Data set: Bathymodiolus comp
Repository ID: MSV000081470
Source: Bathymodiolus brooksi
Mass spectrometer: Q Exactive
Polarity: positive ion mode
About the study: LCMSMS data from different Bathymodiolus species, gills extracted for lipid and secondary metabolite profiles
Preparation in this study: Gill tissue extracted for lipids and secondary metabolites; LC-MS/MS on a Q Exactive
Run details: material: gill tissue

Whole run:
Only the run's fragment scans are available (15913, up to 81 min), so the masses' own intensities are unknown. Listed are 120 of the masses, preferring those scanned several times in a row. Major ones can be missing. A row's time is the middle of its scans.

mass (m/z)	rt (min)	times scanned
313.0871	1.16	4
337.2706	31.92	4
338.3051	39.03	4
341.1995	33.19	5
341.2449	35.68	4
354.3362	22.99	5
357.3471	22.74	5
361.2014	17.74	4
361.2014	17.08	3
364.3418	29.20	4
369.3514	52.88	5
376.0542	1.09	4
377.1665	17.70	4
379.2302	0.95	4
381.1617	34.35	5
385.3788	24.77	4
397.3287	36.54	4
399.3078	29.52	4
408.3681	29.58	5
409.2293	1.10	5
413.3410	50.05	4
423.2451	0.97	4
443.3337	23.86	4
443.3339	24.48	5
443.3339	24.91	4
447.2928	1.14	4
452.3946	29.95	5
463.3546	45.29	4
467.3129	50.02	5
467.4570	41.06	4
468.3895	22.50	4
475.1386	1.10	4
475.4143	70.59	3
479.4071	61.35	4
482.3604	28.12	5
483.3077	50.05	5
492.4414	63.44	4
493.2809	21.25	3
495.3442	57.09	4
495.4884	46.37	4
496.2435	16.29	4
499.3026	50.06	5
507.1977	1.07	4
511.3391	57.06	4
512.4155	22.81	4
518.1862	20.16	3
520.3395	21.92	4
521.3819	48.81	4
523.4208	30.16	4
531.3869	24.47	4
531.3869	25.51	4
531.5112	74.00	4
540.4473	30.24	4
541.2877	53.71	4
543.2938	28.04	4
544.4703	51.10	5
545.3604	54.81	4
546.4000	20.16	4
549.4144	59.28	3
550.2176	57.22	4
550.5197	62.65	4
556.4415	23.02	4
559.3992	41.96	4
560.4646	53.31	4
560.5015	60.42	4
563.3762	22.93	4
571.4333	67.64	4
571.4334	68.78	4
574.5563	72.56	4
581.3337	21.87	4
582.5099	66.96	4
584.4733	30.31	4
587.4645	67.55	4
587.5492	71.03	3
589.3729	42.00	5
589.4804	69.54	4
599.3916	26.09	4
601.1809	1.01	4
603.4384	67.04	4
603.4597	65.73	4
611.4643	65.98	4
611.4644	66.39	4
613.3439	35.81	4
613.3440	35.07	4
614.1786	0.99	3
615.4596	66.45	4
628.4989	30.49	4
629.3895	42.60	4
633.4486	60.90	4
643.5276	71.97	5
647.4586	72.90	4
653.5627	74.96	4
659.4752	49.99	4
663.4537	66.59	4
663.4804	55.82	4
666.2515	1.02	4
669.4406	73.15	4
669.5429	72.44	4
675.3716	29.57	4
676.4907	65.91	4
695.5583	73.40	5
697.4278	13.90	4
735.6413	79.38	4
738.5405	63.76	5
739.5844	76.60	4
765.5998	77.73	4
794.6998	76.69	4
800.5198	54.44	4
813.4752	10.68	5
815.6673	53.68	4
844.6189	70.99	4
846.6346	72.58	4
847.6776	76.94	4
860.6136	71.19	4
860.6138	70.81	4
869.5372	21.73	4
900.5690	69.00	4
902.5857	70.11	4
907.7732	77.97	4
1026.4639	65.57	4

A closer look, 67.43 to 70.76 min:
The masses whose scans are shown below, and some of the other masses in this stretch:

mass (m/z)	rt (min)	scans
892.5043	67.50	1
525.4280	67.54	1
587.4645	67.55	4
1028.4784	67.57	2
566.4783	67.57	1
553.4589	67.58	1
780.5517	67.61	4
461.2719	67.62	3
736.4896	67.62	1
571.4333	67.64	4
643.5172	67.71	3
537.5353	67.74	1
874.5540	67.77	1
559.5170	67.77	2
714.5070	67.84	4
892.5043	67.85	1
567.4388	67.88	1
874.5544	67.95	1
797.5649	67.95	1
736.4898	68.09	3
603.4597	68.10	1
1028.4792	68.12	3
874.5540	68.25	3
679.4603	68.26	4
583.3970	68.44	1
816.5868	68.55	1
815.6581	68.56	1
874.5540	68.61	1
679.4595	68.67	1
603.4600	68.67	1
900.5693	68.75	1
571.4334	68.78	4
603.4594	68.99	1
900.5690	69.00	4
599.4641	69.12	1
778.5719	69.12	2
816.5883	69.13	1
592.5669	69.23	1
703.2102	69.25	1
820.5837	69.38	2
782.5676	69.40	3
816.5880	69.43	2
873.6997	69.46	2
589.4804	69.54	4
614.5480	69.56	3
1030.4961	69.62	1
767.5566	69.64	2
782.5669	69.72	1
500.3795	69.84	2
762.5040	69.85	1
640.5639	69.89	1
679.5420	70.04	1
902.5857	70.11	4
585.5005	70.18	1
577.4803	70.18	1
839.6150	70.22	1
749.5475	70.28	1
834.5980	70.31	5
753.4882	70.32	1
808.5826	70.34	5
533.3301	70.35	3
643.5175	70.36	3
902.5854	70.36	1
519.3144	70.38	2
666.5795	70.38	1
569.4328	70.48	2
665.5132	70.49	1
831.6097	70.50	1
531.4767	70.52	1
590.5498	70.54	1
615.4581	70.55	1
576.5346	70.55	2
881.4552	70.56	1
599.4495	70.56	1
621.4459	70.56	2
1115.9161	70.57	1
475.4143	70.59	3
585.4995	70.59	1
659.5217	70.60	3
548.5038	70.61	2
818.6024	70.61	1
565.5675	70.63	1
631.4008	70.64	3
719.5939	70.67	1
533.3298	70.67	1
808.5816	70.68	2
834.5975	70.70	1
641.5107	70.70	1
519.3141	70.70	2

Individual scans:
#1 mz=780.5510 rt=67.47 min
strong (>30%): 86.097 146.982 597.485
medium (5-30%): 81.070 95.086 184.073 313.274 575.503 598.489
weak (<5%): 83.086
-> Likely formula C42H80NO8P ([M+Na]+, ion C42H80NNaO8P+). Confidence 0.82. Class: Glycerophospholipids.
Peak formulas, by exact mass:
81.070 = C6H9+
83.086 = C6H11+
86.097 = C5H12N+
95.086 = C7H11+
146.982 = C2H5NaO4P+
575.503 = C35H68NaO4+
597.485 = C37H66NaO4+

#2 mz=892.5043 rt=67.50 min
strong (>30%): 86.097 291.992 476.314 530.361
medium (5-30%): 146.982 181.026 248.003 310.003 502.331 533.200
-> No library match. No formula scored well. Fragments with one fitting formula: 86.097 C5H12N+.

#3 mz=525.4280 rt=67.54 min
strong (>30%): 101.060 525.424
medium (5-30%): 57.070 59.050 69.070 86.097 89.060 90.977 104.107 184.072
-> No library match. No formula scored well. Fragments with one fitting formula: 101.060 C5H9O2+, 89.060 C4H9O2+, 86.097 C5H12N+, 69.070 C5H9+, 57.070 C4H9+.

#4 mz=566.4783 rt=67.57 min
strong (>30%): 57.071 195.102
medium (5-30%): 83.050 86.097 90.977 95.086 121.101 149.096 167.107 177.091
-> Tentative composition C34H64NO5+. The call may need more than this one scan. Confidence 0.71.
Peak formulas, by exact mass:
57.071 = C4H9+
83.050 = C5H7O+
86.097 = C5H12N+
95.086 = C7H11+
121.101 = C9H13+
149.096 = C10H13O+
167.107 = C10H15O2+
195.102 = C11H15O3+

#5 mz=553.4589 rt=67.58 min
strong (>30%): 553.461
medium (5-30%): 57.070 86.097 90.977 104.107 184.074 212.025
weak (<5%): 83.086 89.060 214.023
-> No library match. No formula scored well. Fragments with one fitting formula: 104.107 C5H14NO+, 89.060 C4H9O2+, 86.097 C5H12N+, 83.086 C6H11+, 57.070 C4H9+.

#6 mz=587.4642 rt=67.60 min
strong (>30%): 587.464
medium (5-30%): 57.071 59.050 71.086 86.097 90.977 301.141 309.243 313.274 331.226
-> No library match. No formula scored well. Fragments with one fitting formula: 86.097 C5H12N+, 71.086 C5H11+, 57.071 C4H9+.

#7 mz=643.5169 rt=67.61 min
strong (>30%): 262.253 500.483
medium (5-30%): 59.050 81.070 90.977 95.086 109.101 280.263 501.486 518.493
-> Composition C36H72N2O5P+; not identified further.

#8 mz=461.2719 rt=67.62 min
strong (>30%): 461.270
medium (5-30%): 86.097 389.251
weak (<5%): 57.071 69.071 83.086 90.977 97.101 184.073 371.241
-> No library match. No formula scored well. Fragments with one fitting formula: 97.101 C7H13+, 86.097 C5H12N+, 83.086 C6H11+, 69.071 C5H9+.

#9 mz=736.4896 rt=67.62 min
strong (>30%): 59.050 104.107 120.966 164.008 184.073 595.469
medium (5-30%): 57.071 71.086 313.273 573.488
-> Composition C39H72NNaO8P+; not identified further. Confidence 0.93. Class: Glycerophospholipids.
Peak formulas, by exact mass:
57.071 = C4H9+
59.050 = C3H7O+
71.086 = C5H11+
104.107 = C5H14NO+
164.008 = C2H8NNaO4P+

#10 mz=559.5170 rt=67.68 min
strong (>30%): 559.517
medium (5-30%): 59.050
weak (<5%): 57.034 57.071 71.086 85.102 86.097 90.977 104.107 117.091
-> Tentatively N-[2-(hexadecanoylamino)ethyl]hexadecanamide, CCCCCCCCCCCCCCCC(=O)NCCNC(=O)CCCCCCCCCCCCCCC or a related isomer (C34H68N2O2, [M+Na]+). Another ion of the same compound would help confirm this. Confidence 0.68.
Peak formulas, by exact mass:
57.034 = C3H5O+
57.071 = C4H9+
59.050 = C3H7O+
71.086 = C5H11+
85.102 = C6H13+
86.097 = C5H12N+
104.107 = C5H14NO+
117.091 = C6H13O2+
559.517 = precursor

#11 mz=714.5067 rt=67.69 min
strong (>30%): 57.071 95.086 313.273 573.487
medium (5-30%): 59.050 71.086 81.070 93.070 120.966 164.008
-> Composition C39H73NO8P+; not identified further. Confidence 0.99. Class: Glycerophospholipids.
Peak formulas, by exact mass:
57.071 = C4H9+
59.050 = C3H7O+
71.086 = C5H11+
81.070 = C6H9+
93.070 = C7H9+
95.086 = C7H11+

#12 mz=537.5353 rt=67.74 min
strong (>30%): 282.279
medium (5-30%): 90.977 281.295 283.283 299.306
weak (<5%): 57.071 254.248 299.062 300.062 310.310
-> Comes out with scan 10, and the two masses fit one molecule, C34H68N2O2, as [M+Na]+ there and [M+H]+ here. The ion is then C34H69N2O2+.

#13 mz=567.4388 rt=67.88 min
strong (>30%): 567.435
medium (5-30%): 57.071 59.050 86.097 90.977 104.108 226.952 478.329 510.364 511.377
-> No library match. No formula scored well. Fragments with one fitting formula: 104.108 C5H14NO+, 86.097 C5H12N+.

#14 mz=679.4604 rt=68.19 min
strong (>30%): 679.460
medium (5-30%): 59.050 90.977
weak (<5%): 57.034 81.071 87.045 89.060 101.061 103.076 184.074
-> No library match. No formula scored well. Fragments with one fitting formula: 103.076 C5H11O2+, 89.060 C4H9O2+, 87.045 C4H7O2+.

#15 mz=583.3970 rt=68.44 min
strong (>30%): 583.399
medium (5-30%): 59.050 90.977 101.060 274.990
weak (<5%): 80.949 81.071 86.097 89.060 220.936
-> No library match. No formula scored well. Fragments with one fitting formula: 101.060 C5H9O2+, 89.060 C4H9O2+, 86.097 C5H12N+, 81.071 C6H9+.

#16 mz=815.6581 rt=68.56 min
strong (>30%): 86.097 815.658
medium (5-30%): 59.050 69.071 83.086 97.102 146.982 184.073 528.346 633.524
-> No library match. No formula scored well. Fragments with one fitting formula: 97.102 C7H13+, 86.097 C5H12N+, 83.086 C6H11+, 69.071 C5H9+.

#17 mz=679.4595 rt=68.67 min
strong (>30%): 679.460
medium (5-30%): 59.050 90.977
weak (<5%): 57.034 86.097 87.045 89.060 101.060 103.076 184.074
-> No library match. No formula scored well. Fragments with one fitting formula: 103.076 C5H11O2+, 101.060 C5H9O2+, 89.060 C4H9O2+, 87.045 C4H7O2+, 86.097 C5H12N+.

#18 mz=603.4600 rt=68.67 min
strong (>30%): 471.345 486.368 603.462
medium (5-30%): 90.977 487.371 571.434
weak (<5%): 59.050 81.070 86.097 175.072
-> Tentative composition C35H64NaO6+. Another ion of the same compound would help confirm this.

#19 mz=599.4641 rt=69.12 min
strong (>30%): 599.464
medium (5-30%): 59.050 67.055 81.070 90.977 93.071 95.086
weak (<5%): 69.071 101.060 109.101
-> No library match. No formula scored well. Fragments with one fitting formula: 109.101 C8H13+, 101.060 C5H9O2+, 95.086 C7H11+, 93.071 C7H9+, 81.070 C6H9+, 69.071 C5H9+, 67.055 C5H7+.

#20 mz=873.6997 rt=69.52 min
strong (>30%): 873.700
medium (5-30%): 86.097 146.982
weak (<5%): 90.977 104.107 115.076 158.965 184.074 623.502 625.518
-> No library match. No formula scored well. Fragments with one fitting formula: 115.076 C6H11O2+, 104.107 C5H14NO+, 86.097 C5H12N+.

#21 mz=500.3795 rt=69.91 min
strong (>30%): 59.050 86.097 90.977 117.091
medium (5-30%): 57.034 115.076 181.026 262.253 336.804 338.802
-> Tentative composition C24H54NO9+. Confidence 0.79.
Peak formulas, by exact mass:
57.034 = C3H5O+
59.050 = C3H7O+
115.076 = C6H11O2+
117.091 = C6H13O2+

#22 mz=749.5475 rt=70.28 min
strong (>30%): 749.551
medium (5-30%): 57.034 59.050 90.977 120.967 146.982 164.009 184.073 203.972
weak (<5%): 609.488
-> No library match. No formula scored well.

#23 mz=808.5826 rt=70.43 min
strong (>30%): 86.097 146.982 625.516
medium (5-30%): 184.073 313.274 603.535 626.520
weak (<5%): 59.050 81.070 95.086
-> Likely formula C44H84NO8P ([M+Na]+, ion C44H84NNaO8P+). Confidence 0.81.
Peak formulas, by exact mass:
86.097 = C5H12N+
95.086 = C7H11+
146.982 = C2H5NaO4P+
313.274 = C19H37O3+

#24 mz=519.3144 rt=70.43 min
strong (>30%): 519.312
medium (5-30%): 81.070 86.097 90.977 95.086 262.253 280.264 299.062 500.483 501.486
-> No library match. No formula scored well. Fragments with one fitting formula: 95.086 C7H11+, 86.097 C5H12N+, 81.070 C6H9+.

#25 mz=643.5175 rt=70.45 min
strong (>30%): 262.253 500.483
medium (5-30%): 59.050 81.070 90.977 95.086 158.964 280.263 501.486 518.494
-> Composition C36H72N2O5P+; not identified further.

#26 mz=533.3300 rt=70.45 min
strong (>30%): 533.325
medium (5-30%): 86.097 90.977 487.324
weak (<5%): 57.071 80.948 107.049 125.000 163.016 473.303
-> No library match. No formula scored well. Fragments with one fitting formula: 107.049 C7H7O+, 86.097 C5H12N+.

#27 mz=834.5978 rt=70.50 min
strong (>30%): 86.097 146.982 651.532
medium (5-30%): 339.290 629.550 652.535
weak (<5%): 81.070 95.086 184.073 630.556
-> Likely formula C46H86NO8P ([M+Na]+, ion C46H86NNaO8P+). Confidence 0.80.
Peak formulas, by exact mass:
81.070 = C6H9+
86.097 = C5H12N+
95.086 = C7H11+
146.982 = C2H5NaO4P+
339.290 = C21H39O3+
629.550 = C39H74NaO4+

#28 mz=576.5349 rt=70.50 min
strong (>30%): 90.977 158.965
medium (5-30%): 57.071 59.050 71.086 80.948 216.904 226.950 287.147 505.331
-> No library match. No formula scored well. Fragments with one fitting formula: 71.086 C5H11+, 59.050 C3H7O+, 57.071 C4H9+.

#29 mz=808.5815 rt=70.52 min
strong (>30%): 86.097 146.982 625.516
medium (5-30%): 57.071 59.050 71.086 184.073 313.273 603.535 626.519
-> Tentative composition C44H84NNaO8P+. Confidence 0.77. Class: Glycerophospholipids.
Peak formulas, by exact mass:
57.071 = C4H9+
59.050 = C3H7O+
71.086 = C5H11+
86.097 = C5H12N+
146.982 = C2H5NaO4P+
603.535 = C37H72NaO4+

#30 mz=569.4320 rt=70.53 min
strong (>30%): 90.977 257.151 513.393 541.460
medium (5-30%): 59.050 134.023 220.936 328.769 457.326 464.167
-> Tentative composition C35H62KO3+. Another ion of the same compound would help confirm this.

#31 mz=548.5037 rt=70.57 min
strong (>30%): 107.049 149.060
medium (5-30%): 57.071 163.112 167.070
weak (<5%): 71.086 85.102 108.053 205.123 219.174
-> Likely Irganox 1076, CCCCCCCCCCCCCCCCCCOC(=O)CCc1cc(C(C)(C)C)c(O)c(C(C)(C)C)c1 or a close isomer (C35H62O3, [M+NH4]+). Confidence 0.83. Class: Fatty Acyls.
Peak formulas, by exact mass:
57.071 = C4H9+
71.086 = C5H11+
107.049 = C7H7O+
149.060 = C9H9O2+
163.112 = C11H15O+
167.070 = C9H11O3+

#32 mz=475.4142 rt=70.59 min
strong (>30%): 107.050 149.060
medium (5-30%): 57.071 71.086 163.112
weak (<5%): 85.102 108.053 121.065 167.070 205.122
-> Likely octadecyl 3-(3-tert-butyl-4-hydroxyphenyl)propanoate, CCCCCCCCCCCCCCCCCCOC(=O)CCc1ccc(O)c(C(C)(C)C)c1 or a close isomer (C31H54O3, [M+H]+). Confidence 0.71.
Peak formulas, by exact mass:
57.071 = C4H9+
71.086 = C5H11+
107.050 = C7H7O+
149.060 = C9H9O2+
163.112 = C11H15O+

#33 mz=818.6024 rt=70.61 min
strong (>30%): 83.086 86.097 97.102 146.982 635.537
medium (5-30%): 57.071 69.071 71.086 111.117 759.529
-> Likely the lipid PC O-38:4 (C46H86NO7P, [M+Na]+). Confidence 0.79.
Peak formulas, by exact mass:
57.071 = C4H9+
69.071 = C5H9+
71.086 = C5H11+
83.086 = C6H11+
86.097 = C5H12N+
97.102 = C7H13+
111.117 = C8H15+
146.982 = C2H5NaO4P+

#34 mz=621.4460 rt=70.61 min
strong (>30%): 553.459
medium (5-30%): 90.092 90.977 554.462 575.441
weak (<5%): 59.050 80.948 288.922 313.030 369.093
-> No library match. Tentative formulas, best first: C35H61N2O7+ 0.14. Fragments with one fitting formula: 90.092 C4H12NO+.

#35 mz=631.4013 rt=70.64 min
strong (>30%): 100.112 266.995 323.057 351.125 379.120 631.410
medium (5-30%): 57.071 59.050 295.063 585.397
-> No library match. No formula scored well. Precursor loses CH2O2 to 585.397. Fragments with one fitting formula: 100.112 C6H14N+.

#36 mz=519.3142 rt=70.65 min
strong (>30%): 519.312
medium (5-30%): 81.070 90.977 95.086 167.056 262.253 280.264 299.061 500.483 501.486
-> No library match. No formula scored well. Fragments with one fitting formula: 95.086 C7H11+, 81.070 C6H9+.

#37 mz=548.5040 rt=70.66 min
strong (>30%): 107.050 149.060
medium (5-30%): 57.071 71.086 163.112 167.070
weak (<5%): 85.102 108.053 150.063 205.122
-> Likely Irganox 1076, CCCCCCCCCCCCCCCCCCOC(=O)CCc1cc(C(C)(C)C)c(O)c(C(C)(C)C)c1 or a close isomer (C35H62O3, [M+NH4]+). Confidence 0.83.
Peak formulas, by exact mass:
57.071 = C4H9+
71.086 = C5H11+
85.102 = C6H13+
107.050 = C7H7O+
149.060 = C9H9O2+
163.112 = C11H15O+
167.070 = C9H11O3+

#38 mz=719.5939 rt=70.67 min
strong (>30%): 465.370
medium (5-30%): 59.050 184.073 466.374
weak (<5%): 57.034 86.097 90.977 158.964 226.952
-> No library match. Tentative formulas, best first: C43H79N2O6+ 0.13.

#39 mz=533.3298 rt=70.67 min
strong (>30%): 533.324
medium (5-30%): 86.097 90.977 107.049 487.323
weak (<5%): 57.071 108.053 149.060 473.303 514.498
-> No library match. No formula scored well. Fragments with one fitting formula: 107.049 C7H7O+, 86.097 C5H12N+.

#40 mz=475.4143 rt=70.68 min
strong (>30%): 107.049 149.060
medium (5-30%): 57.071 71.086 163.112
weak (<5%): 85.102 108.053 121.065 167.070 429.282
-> Tentatively octadecyl 3-(3-tert-butyl-4-hydroxyphenyl)propanoate, CCCCCCCCCCCCCCCCCCOC(=O)CCc1ccc(O)c(C(C)(C)C)c1 or a related isomer (C31H54O3, [M+H]+). Confidence 0.51.
Ranked candidates for C31H54O3 [M+H]+:
octadecyl 3-(3-tert-butyl-4-hydroxyphenyl)propanoate, CCCCCCCCCCCCCCCCCCOC(=O)CCc1ccc(O)c(C(C)(C)C)c1: 17%
tetradecyl 3-(3,5-ditert-butyl-4-hydroxyphenyl)propanoate, CCCCCCCCCCCCCCOC(=O)CCc1cc(C(C)(C)C)c(O)c(C(C)(C)C)c1: 5%
not listed: 78%
Peak formulas, by exact mass:
57.071 = C4H9+
71.086 = C5H11+
85.102 = C6H13+
107.049 = C7H7O+
149.060 = C9H9O2+
163.112 = C11H15O+

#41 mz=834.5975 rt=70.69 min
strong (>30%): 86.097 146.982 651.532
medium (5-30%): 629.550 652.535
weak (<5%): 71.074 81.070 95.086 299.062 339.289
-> Likely formula C46H86NO8P ([M+Na]+, ion C46H86NNaO8P+). Confidence 0.80.
Peak formulas, by exact mass:
81.070 = C6H9+
86.097 = C5H12N+
95.086 = C7H11+
146.982 = C2H5NaO4P+
339.289 = C21H39O3+
629.550 = C39H74NaO4+

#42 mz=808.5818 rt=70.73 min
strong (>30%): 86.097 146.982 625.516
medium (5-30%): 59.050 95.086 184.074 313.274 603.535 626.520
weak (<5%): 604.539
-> Likely formula C44H84NO8P ([M+Na]+, ion C44H84NNaO8P+). Confidence 0.81.
Peak formulas, by exact mass:
59.050 = C3H7O+
86.097 = C5H12N+
95.086 = C7H11+
146.982 = C2H5NaO4P+
313.274 = C19H37O3+

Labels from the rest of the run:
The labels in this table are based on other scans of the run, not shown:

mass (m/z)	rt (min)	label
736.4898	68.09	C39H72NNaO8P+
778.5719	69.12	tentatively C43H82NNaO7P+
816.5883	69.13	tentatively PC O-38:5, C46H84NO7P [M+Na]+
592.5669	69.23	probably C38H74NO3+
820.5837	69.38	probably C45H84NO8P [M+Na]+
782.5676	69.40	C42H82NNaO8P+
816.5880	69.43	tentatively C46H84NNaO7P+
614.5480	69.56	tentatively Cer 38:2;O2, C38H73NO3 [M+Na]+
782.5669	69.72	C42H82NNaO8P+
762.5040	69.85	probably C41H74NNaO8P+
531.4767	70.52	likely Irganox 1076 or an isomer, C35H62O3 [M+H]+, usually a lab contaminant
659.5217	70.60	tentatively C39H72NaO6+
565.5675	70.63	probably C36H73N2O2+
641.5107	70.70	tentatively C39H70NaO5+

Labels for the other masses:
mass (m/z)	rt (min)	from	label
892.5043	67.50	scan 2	unassigned
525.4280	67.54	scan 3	unassigned
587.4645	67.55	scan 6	unassigned
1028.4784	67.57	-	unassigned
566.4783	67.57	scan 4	tentatively C34H64NO5+
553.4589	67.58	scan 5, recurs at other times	unassigned (perhaps background, or a peak's tail)
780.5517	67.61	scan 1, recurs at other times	probably C42H80NO8P [M+Na]+ (perhaps background, or a peak's tail)
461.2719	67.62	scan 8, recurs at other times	unassigned (perhaps background, or a peak's tail)
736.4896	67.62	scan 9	C39H72NNaO8P+
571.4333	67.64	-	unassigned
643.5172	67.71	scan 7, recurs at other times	probably C36H72N2O5P+ (perhaps background, or a peak's tail)
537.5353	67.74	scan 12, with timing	probably [M+H]+ of the molecule that gives 559.5170 (tentatively N-[2-(hexadecanoylamino)ethyl]hexadecanamide or an isomer), usually a lab contaminant
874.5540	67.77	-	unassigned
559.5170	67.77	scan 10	tentatively N-[2-(hexadecanoylamino)ethyl]hexadecanamide or an isomer, C34H68N2O2 [M+Na]+, usually a lab contaminant
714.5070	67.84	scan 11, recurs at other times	C39H73NO8P+ (perhaps background, or a peak's tail)
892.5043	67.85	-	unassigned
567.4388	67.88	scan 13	unassigned
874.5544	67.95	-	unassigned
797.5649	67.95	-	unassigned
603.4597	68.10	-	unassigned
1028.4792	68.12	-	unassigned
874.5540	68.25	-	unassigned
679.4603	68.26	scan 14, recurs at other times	unassigned (perhaps background, or a peak's tail)
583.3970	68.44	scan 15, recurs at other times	unassigned (perhaps background, or a peak's tail)
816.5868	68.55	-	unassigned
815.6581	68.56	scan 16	unassigned
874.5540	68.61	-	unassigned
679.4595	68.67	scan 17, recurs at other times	unassigned (perhaps background, or a peak's tail)
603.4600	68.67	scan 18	tentatively C35H64NaO6+
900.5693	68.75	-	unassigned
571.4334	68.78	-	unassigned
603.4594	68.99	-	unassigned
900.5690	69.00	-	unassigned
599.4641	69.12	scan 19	unassigned
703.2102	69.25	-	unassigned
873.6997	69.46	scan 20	unassigned
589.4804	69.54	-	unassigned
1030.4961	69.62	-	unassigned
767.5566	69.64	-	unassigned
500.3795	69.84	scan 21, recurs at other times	tentatively C24H54NO9+ (perhaps background, or a peak's tail)
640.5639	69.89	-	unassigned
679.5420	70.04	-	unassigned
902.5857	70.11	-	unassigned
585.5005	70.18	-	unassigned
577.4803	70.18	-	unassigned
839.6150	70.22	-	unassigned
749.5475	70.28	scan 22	unassigned
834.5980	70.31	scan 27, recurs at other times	probably C46H86NO8P [M+Na]+ (perhaps background, or a peak's tail)
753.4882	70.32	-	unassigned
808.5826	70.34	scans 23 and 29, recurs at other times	probably C44H84NO8P [M+Na]+ (perhaps background, or a peak's tail)
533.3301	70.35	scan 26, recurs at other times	unassigned (perhaps background, or a peak's tail)
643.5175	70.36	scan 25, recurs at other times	probably C36H72N2O5P+ (perhaps background, or a peak's tail)
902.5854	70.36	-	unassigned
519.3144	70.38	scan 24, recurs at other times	unassigned (perhaps background, or a peak's tail)
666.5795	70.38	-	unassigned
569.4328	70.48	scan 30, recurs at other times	tentatively C35H62KO3+ (perhaps background, or a peak's tail)
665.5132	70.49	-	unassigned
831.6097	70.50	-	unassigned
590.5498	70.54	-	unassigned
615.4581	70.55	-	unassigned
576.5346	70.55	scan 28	unassigned
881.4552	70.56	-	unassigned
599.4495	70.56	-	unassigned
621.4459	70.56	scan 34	unassigned
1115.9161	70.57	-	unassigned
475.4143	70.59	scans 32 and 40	likely octadecyl 3-(3-tert-butyl-4-hydroxyphenyl)propanoate or an isomer, C31H54O3 [M+H]+, usually a lab contaminant
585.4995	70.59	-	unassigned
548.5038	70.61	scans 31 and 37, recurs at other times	likely Irganox 1076 or an isomer, C35H62O3 [M+NH4]+, usually a lab contaminant (perhaps background, or a peak's tail)
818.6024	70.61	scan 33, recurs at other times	likely PC O-38:4, C46H86NO7P [M+Na]+ (perhaps background, or a peak's tail)
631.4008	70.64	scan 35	unassigned
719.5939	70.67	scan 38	unassigned
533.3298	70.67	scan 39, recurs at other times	unassigned (perhaps background, or a peak's tail)
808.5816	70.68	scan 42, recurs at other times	probably C44H84NO8P [M+Na]+ (perhaps background, or a peak's tail)
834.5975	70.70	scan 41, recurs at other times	probably C46H86NO8P [M+Na]+ (perhaps background, or a peak's tail)
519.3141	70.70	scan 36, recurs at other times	unassigned (perhaps background, or a peak's tail)

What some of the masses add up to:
- At 67.77 min, 2 masses probably come from one molecule, tentatively N-[2-(hexadecanoylamino)ethyl]hexadecanamide or an isomer (C34H68N2O2), usually a lab contaminant: 559.5170 [M+Na]+ and 537.5353 [M+H]+.